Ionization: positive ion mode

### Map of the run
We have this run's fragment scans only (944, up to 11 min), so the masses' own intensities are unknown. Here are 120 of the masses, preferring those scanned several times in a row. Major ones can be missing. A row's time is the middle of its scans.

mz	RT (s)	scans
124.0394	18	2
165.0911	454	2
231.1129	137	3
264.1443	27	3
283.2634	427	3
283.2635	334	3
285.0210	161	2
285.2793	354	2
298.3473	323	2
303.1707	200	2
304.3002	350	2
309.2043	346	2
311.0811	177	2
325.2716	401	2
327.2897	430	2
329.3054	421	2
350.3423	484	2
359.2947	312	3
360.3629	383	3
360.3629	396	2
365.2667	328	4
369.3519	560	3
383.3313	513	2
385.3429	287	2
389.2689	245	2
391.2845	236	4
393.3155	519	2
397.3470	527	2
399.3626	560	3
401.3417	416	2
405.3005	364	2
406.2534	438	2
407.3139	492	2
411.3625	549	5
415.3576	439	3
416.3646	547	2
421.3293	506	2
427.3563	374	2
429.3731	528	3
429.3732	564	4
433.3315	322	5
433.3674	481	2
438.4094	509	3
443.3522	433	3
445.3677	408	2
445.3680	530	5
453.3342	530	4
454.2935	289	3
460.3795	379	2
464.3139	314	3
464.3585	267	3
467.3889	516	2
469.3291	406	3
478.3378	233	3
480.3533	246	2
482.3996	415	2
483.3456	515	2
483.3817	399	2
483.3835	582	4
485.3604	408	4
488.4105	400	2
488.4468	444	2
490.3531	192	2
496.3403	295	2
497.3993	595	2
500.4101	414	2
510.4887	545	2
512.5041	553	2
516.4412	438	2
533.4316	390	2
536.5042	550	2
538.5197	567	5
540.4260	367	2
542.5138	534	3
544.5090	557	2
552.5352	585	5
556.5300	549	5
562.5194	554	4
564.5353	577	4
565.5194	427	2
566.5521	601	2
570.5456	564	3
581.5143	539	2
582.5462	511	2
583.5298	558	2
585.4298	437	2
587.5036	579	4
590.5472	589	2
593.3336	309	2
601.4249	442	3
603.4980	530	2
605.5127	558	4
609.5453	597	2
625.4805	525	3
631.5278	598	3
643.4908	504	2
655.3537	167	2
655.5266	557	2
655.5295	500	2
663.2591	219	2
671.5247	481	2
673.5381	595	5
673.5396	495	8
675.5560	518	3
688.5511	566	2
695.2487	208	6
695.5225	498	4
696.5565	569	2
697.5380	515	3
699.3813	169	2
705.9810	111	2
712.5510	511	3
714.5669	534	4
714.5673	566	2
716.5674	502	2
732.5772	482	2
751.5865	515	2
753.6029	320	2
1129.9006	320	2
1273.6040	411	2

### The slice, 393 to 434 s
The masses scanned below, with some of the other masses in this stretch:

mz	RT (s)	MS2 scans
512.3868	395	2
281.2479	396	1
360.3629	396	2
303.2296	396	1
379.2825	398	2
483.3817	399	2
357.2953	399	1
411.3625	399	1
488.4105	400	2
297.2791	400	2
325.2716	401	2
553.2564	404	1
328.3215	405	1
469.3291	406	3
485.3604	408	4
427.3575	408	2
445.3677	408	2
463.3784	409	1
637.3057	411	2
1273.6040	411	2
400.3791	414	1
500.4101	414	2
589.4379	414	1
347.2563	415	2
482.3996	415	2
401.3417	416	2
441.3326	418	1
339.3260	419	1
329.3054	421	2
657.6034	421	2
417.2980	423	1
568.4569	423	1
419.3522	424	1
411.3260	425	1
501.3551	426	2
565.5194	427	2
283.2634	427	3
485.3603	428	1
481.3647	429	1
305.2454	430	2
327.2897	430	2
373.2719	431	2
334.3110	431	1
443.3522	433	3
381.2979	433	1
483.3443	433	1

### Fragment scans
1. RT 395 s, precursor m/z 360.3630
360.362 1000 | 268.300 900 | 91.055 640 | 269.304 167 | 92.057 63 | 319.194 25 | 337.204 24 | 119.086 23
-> Cetalkonium, CCCCCCCCCCCCCCCC[N+](C)(C)Cc1ccccc1 or a close isomer (C25H46N, [M]+).
Peak formulas, by exact mass: m/z 91.055 C7H7+; m/z 268.300 C18H38N+; m/z 360.362 C25H46N+ (precursor)

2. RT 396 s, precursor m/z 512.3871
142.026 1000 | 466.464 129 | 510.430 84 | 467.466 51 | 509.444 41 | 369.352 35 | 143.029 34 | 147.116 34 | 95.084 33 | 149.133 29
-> Likely formula C29H54NO4P ([M+H]+, ion C29H55NO4P+). Class: Steroids and steroid derivatives.
Ranked candidates for C29H54NO4P [M+H]+: 0.16 CC(C)CCCC(C)C1CCC2C3CCC4CC(OP(=O)(O)OCCN)CCC4(C)C3CCC12C (in silico); 0.84 none of these
Peak formulas, by exact mass: m/z 142.026 C2H9NO4P+

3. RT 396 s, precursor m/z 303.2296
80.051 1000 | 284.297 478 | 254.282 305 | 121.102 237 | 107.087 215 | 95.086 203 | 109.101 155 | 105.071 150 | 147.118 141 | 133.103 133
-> The ion is C18H32NaO2+. Another ion of the same compound would help confirm this. Some main peaks are unassigned, so the spectrum may be mixed.

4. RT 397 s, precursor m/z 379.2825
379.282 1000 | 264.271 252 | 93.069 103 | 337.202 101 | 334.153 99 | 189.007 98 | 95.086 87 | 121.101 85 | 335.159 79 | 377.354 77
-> The ion is C21H40NaO4+. Another ion of the same compound would help confirm this.

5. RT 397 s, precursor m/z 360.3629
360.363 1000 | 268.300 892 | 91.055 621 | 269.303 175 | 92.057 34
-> Cetalkonium, CCCCCCCCCCCCCCCC[N+](C)(C)Cc1ccccc1 or a close isomer (C25H46N, [M]+).
Peak formulas, by exact mass: m/z 91.055 C7H7+; m/z 268.300 C18H38N+; m/z 360.363 C25H46N+ (precursor)

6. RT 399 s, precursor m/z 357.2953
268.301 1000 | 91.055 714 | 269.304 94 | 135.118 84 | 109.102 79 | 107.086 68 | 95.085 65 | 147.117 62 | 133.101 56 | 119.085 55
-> Fragments with one fitting formula: 147.117 C11H15+, 119.085 C9H11+, 107.086 C8H11+, 95.085 C7H11+, 91.055 C7H7+. Often a marker: 91.055 (benzyl or tropylium); isomers are possible.

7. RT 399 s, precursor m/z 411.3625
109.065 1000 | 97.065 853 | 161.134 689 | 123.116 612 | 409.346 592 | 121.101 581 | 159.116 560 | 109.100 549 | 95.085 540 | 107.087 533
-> The ion is C29H47O+.
Peak formulas, by exact mass: m/z 95.085 C7H11+; m/z 97.065 C6H9O+; m/z 109.065 C7H9O+; m/z 121.101 C9H13+; m/z 159.116 C12H15+

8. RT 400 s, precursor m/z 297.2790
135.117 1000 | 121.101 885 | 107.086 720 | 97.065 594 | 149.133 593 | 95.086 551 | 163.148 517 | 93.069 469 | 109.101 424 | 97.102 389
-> Likely formula C19H36O2 ([M+H]+, ion C19H37O2+).
Peak formulas, by exact mass: m/z 93.069 C7H9+; m/z 95.086 C7H11+; m/z 97.065 C6H9O+; m/z 97.102 C7H13+; m/z 107.086 C8H11+; m/z 109.101 C8H13+; m/z 121.101 C9H13+; m/z 135.117 C10H15+; m/z 149.133 C11H17+; m/z 163.148 C12H19+

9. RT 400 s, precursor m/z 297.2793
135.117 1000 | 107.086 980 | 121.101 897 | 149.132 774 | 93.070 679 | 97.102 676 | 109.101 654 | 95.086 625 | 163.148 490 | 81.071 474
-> Likely formula C19H36O2 ([M+H]+, ion C19H37O2+).
Peak formulas, by exact mass: m/z 81.071 C6H9+; m/z 93.070 C7H9+; m/z 95.086 C7H11+; m/z 97.102 C7H13+; m/z 107.086 C8H11+; m/z 109.101 C8H13+; m/z 121.101 C9H13+; m/z 135.117 C10H15+; m/z 149.132 C11H17+; m/z 163.148 C12H19+

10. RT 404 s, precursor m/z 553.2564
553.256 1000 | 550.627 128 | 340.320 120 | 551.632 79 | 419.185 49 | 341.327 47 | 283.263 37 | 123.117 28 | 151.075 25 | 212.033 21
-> Fragments with one fitting formula: 123.117 C9H15+.

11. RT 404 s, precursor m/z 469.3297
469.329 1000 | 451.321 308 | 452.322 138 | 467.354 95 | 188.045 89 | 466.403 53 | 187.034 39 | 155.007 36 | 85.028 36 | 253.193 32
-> Unknown.

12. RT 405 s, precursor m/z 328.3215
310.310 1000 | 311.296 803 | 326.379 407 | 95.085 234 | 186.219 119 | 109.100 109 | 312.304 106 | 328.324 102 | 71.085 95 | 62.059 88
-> The ion is C20H42NO2+. A better scan would help confirm this.

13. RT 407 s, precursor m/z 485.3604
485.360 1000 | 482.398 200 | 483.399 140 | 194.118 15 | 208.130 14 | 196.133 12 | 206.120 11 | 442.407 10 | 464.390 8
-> The ion is C29H50NaO4+. Another ion of the same compound would help confirm this.

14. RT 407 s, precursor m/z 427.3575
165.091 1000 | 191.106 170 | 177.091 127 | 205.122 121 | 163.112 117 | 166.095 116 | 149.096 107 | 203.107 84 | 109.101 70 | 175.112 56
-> The ion is C29H47O2+.
Ranked candidates for C29H46O2 [M+H]+: 0.48 CC(C)=CCCC(C)=CCCC(C)CCCC1(C)CCc2c(C)c(O)c(C)c(C)c2O1; 0.52 none of these
Peak formulas, by exact mass: m/z 109.101 C8H13+; m/z 149.096 C10H13O+; m/z 163.112 C11H15O+; m/z 165.091 C10H13O2+; m/z 175.112 C12H15O+; m/z 177.091 C11H13O2+; m/z 191.106 C12H15O2+; m/z 203.107 C13H15O2+; m/z 205.122 C13H17O2+

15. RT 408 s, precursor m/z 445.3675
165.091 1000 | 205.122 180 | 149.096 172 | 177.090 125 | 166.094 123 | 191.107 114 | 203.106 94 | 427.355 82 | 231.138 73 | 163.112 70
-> The ion is C29H49O3+.
Ranked candidates for C29H48O3 [M+H]+: 0.07 Cc1c(C)c2c(c(C)c1O)CC(=O)C(C)(CCCC(C)CCCC(C)CCCC(C)C)O2; 0.05 Cc1c(C)c2c(c(C)c1O)CCC(C)(CCCC(C)CCCC(C)CCCC(C)C=O)O2 (in silico); 0.88 none of these
Peak formulas, by exact mass: m/z 149.096 C10H13O+; m/z 163.112 C11H15O+; m/z 165.091 C10H13O2+; m/z 177.090 C11H13O2+; m/z 191.107 C12H15O2+; m/z 203.106 C13H15O2+; m/z 205.122 C13H17O2+; m/z 231.138 C15H19O2+

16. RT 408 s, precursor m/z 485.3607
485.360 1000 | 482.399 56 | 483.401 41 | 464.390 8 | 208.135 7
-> The ion is C29H50NaO4+. Another ion of the same compound would help confirm this.

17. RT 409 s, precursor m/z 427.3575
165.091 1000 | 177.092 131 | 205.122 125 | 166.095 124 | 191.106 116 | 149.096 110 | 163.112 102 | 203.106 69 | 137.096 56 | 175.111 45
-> The ion is C29H47O2+.
Ranked candidates for C29H46O2 [M+H]+: 0.48 CC(C)=CCCC(C)=CCCC(C)CCCC1(C)CCc2c(C)c(O)c(C)c(C)c2O1; 0.52 none of these
Peak formulas, by exact mass: m/z 137.096 C9H13O+; m/z 149.096 C10H13O+; m/z 163.112 C11H15O+; m/z 165.091 C10H13O2+; m/z 175.111 C12H15O+; m/z 177.092 C11H13O2+; m/z 191.106 C12H15O2+; m/z 203.106 C13H15O2+; m/z 205.122 C13H17O2+

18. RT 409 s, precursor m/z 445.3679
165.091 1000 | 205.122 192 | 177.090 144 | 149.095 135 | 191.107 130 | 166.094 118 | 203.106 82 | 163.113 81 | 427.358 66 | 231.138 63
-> The ion is C29H49O3+.
Peak formulas, by exact mass: m/z 149.095 C10H13O+; m/z 165.091 C10H13O2+; m/z 177.090 C11H13O2+; m/z 191.107 C12H15O2+; m/z 203.106 C13H15O2+; m/z 205.122 C13H17O2+; m/z 231.138 C15H19O2+; m/z 427.358 C29H47O2+

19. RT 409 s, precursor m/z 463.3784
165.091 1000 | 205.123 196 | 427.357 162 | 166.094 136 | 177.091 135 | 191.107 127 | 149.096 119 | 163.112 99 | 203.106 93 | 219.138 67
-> Likely formula C29H50O4 ([M+H]+, ion C29H51O4+). Class: Prenol lipids.
Ranked candidates for C29H50O4 [M+H]+: 0.22 Cc1c(C)c2c(c(C)c1O)CCC(C)(CCCC(C)CCCC(C)(O)CCCC(C)(C)O)O2; 0.05 Cc1c(C)c2c(c(C)c1O)CCC(C)(CCCC(C)CC(O)CC(C)CCCC(C)(C)O)O2; 0.04 CC1=C(C)C(=O)C(CCC(C)(O)CCCC(C)CCCC(C)CCCC(C)CO)=C(C)C1=O; 0.69 none of these
Peak formulas, by exact mass: m/z 149.096 C10H13O+; m/z 163.112 C11H15O+; m/z 165.091 C10H13O2+; m/z 177.091 C11H13O2+; m/z 191.107 C12H15O2+; m/z 203.106 C13H15O2+; m/z 205.123 C13H17O2+; m/z 219.138 C14H19O2+; m/z 427.357 C29H47O2+

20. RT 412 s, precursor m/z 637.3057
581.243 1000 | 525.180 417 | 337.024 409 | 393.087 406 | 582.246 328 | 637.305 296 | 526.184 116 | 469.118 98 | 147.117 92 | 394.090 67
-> Tentative composition C33H51O8P2+.
Ranked candidates for C33H50O8P2 [M+H]+: 0.47 CC(C)(C)c1ccc(OP2(=O)OCC3(CO2)COP(=O)(Oc2ccc(C(C)(C)C)cc2C(C)(C)C)OC3)c(C(C)(C)C)c1; 0.53 none of these
Peak formulas, by exact mass: m/z 147.117 C11H15+; m/z 337.024 C11H15O8P2+; m/z 393.087 C15H23O8P2+; m/z 469.118 C21H27O8P2+; m/z 525.180 C25H35O8P2+; m/z 581.243 C29H43O8P2+; m/z 637.305 C33H51O8P2+ (precursor)

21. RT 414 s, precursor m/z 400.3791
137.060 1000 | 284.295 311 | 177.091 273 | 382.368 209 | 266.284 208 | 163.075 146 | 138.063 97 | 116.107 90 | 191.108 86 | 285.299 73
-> The ion is C24H50NO3+.

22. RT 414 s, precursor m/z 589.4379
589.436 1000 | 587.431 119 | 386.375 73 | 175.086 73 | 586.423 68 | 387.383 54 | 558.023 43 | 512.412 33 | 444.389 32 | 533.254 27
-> No confident match or formula.

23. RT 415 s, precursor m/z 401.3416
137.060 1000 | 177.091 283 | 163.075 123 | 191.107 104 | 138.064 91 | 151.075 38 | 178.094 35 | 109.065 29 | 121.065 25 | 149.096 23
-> The ion is C27H45O2+.
Peak formulas, by exact mass: m/z 137.060 C8H9O2+; m/z 163.075 C10H11O2+; m/z 177.091 C11H13O2+; m/z 191.107 C12H15O2+

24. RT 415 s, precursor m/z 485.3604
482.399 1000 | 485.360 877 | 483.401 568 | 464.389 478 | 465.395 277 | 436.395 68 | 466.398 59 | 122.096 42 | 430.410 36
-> Appears at about the same time as scan 19, and together they fit one molecule, C29H50O4, as [M+H]+ there and [M+Na]+ here. That would make the ion C29H50NaO4+.

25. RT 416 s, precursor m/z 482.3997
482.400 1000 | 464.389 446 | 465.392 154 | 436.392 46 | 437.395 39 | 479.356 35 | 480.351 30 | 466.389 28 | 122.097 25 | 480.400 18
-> Mass differences fit H2O to 464.389. Fragments with one fitting formula: 122.097 C8H12N+.

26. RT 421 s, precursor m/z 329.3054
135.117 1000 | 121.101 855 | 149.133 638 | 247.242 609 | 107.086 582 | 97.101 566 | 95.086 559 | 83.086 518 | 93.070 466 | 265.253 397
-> Likely formula C20H40O3 ([M+H]+, ion C20H41O3+).
Ranked candidates for C20H40O3 [M+H]+: 0.08 ethyl 18-hydroxyoctadecanoate, CCOC(=O)CCCCCCCCCCCCCCCCCO; 0.06 ethyl 12-hydroxyoctadecanoate, CCCCCCC(O)CCCCCCCCCCC(=O)OCC; 0.04 ethyl 10-hydroxyoctadecanoate, CCCCCCCCC(O)CCCCCCCCC(=O)OCC; 0.82 none of these
Peak formulas, by exact mass: m/z 83.086 C6H11+; m/z 93.070 C7H9+; m/z 95.086 C7H11+; m/z 97.101 C7H13+; m/z 107.086 C8H11+; m/z 121.101 C9H13+; m/z 135.117 C10H15+; m/z 149.133 C11H17+; m/z 247.242 C18H31+; m/z 265.253 C18H33O+

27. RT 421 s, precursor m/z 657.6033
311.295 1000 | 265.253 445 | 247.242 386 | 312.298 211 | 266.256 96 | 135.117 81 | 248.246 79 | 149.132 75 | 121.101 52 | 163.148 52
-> The ion is C40H81O6+.
Peak formulas, by exact mass: m/z 121.101 C9H13+; m/z 135.117 C10H15+; m/z 149.132 C11H17+; m/z 163.148 C12H19+; m/z 247.242 C18H31+; m/z 265.253 C18H33O+; m/z 311.295 C20H39O2+

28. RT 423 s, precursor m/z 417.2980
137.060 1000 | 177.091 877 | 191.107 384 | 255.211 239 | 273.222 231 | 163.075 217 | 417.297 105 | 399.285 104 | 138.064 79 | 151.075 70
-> Fragments with one fitting formula: 137.060 C8H9O2+. Tentative formulas, best first: C24H42NaO4+, score 0.19.

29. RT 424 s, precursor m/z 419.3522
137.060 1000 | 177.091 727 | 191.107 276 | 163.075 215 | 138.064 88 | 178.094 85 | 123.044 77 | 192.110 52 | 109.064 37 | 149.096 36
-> The ion is C27H47O3+. Class: Prenol lipids.
Peak formulas, by exact mass: m/z 123.044 C7H7O2+; m/z 137.060 C8H9O2+; m/z 163.075 C10H11O2+; m/z 177.091 C11H13O2+; m/z 191.107 C12H15O2+

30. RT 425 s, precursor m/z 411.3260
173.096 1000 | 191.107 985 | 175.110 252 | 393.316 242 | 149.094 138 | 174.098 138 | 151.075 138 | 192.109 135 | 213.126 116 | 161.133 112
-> Likely formula C28H42O2 ([M+H]+, ion C28H43O2+). Class: Steroids and steroid derivatives.
Ranked candidates: 0.13 C=C(CCC(C)C1CCC2C3=C(CCC21C)C1(C)CCC(O)CC1=CC3=O)C(C)C as [M+H]+ (in silico); 0.07 Ergosterol peroxide, CC(C)C(C)C=CC(C)C1CCC2C1(C)CCC1C23C=CC2(CC(O)CCC12C)OO3 as [M+H-H2O]+; 0.80 none of these
Peak formulas, by exact mass: m/z 151.075 C9H11O2+; m/z 161.133 C12H17+; m/z 173.096 C12H13O+; m/z 191.107 C12H15O2+; m/z 393.316 C28H41O+

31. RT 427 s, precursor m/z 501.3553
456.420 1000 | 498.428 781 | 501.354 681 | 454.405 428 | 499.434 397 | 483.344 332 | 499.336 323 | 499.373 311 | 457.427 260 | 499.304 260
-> Mass differences fit H2O to 483.344.

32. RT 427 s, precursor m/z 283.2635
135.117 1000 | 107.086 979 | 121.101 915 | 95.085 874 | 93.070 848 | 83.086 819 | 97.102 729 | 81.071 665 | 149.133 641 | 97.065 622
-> The ion is C18H35O2+.
Peak formulas, by exact mass: m/z 81.071 C6H9+; m/z 83.086 C6H11+; m/z 93.070 C7H9+; m/z 95.085 C7H11+; m/z 97.065 C6H9O+; m/z 97.102 C7H13+; m/z 107.086 C8H11+; m/z 121.101 C9H13+; m/z 135.117 C10H15+; m/z 149.133 C11H17+

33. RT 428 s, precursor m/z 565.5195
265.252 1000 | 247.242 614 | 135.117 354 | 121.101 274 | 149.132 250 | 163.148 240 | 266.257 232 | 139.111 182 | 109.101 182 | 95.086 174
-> The ion is C36H69O4+.
Peak formulas, by exact mass: m/z 95.086 C7H11+; m/z 109.101 C8H13+; m/z 121.101 C9H13+; m/z 135.117 C10H15+; m/z 139.111 C9H15O+; m/z 149.132 C11H17+; m/z 163.148 C12H19+; m/z 247.242 C18H31+; m/z 265.252 C18H33O+

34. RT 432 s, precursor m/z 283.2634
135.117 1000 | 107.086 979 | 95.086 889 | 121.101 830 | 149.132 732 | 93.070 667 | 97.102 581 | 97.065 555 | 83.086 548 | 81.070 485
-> Likely formula C18H34O2 ([M+H]+, ion C18H35O2+).
Peak formulas, by exact mass: m/z 81.070 C6H9+; m/z 83.086 C6H11+; m/z 93.070 C7H9+; m/z 95.086 C7H11+; m/z 97.065 C6H9O+; m/z 97.102 C7H13+; m/z 107.086 C8H11+; m/z 121.101 C9H13+; m/z 135.117 C10H15+; m/z 149.132 C11H17+

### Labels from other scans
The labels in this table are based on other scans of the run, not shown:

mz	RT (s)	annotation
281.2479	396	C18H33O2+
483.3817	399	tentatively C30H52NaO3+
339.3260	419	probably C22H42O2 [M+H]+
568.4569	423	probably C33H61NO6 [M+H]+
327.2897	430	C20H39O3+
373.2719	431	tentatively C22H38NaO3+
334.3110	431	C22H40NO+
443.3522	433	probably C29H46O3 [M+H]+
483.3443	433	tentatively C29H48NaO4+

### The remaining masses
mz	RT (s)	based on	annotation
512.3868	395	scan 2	probably C29H54NO4P [M+H]+
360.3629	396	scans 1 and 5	Cetalkonium or an isomer, C25H46N [M]+, usually a lab contaminant
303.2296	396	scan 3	probably C18H32NaO2+ (the spectrum may be mixed)
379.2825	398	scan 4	probably C21H40NaO4+
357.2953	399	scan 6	no label
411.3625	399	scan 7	C29H47O+
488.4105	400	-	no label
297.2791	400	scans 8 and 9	probably C19H36O2 [M+H]+
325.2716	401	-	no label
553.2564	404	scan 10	no label
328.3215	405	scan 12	probably C20H42NO2+
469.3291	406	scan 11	no label
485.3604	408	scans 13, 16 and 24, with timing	probably [M+Na]+ of the molecule that gives 463.3784 (C29H50O4)
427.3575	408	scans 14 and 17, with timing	probably [M+H-2H2O]+ of the molecule that gives 463.3784 (C29H50O4)
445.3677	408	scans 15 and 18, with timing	probably [M+H-H2O]+ of the molecule that gives 463.3784 (C29H50O4)
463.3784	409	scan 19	probably C29H50O4 [M+H]+
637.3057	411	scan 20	tentatively C33H51O8P2+
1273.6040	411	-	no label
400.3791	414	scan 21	probably C24H50NO3+
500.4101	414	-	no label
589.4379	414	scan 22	no label
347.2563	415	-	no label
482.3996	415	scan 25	no label
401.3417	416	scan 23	C27H45O2+
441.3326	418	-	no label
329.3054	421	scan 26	probably C20H40O3 [M+H]+
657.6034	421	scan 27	C40H81O6+
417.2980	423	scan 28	no label
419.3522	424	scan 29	C27H47O3+
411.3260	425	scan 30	probably C28H42O2 [M+H]+
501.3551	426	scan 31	no label
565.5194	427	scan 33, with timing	probably [2M+H]+ of the molecule that gives 283.2634 (C18H34O2)
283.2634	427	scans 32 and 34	probably C18H34O2 [M+H]+
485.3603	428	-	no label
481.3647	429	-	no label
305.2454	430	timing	probably [M+Na]+ of the molecule that gives 283.2634 (C18H34O2)
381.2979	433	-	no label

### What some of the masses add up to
- At 409 s, 4 masses probably come from one molecule, C29H50O4: 463.3784 [M+H]+, 485.3604 [M+Na]+, 445.3677 [M+H-H2O]+ and 427.3575 [M+H-2H2O]+.
- At 427 s, 3 masses probably come from one molecule, C18H34O2: 283.2634 [M+H]+, 305.2454 [M+Na]+ and 565.5194 [2M+H]+.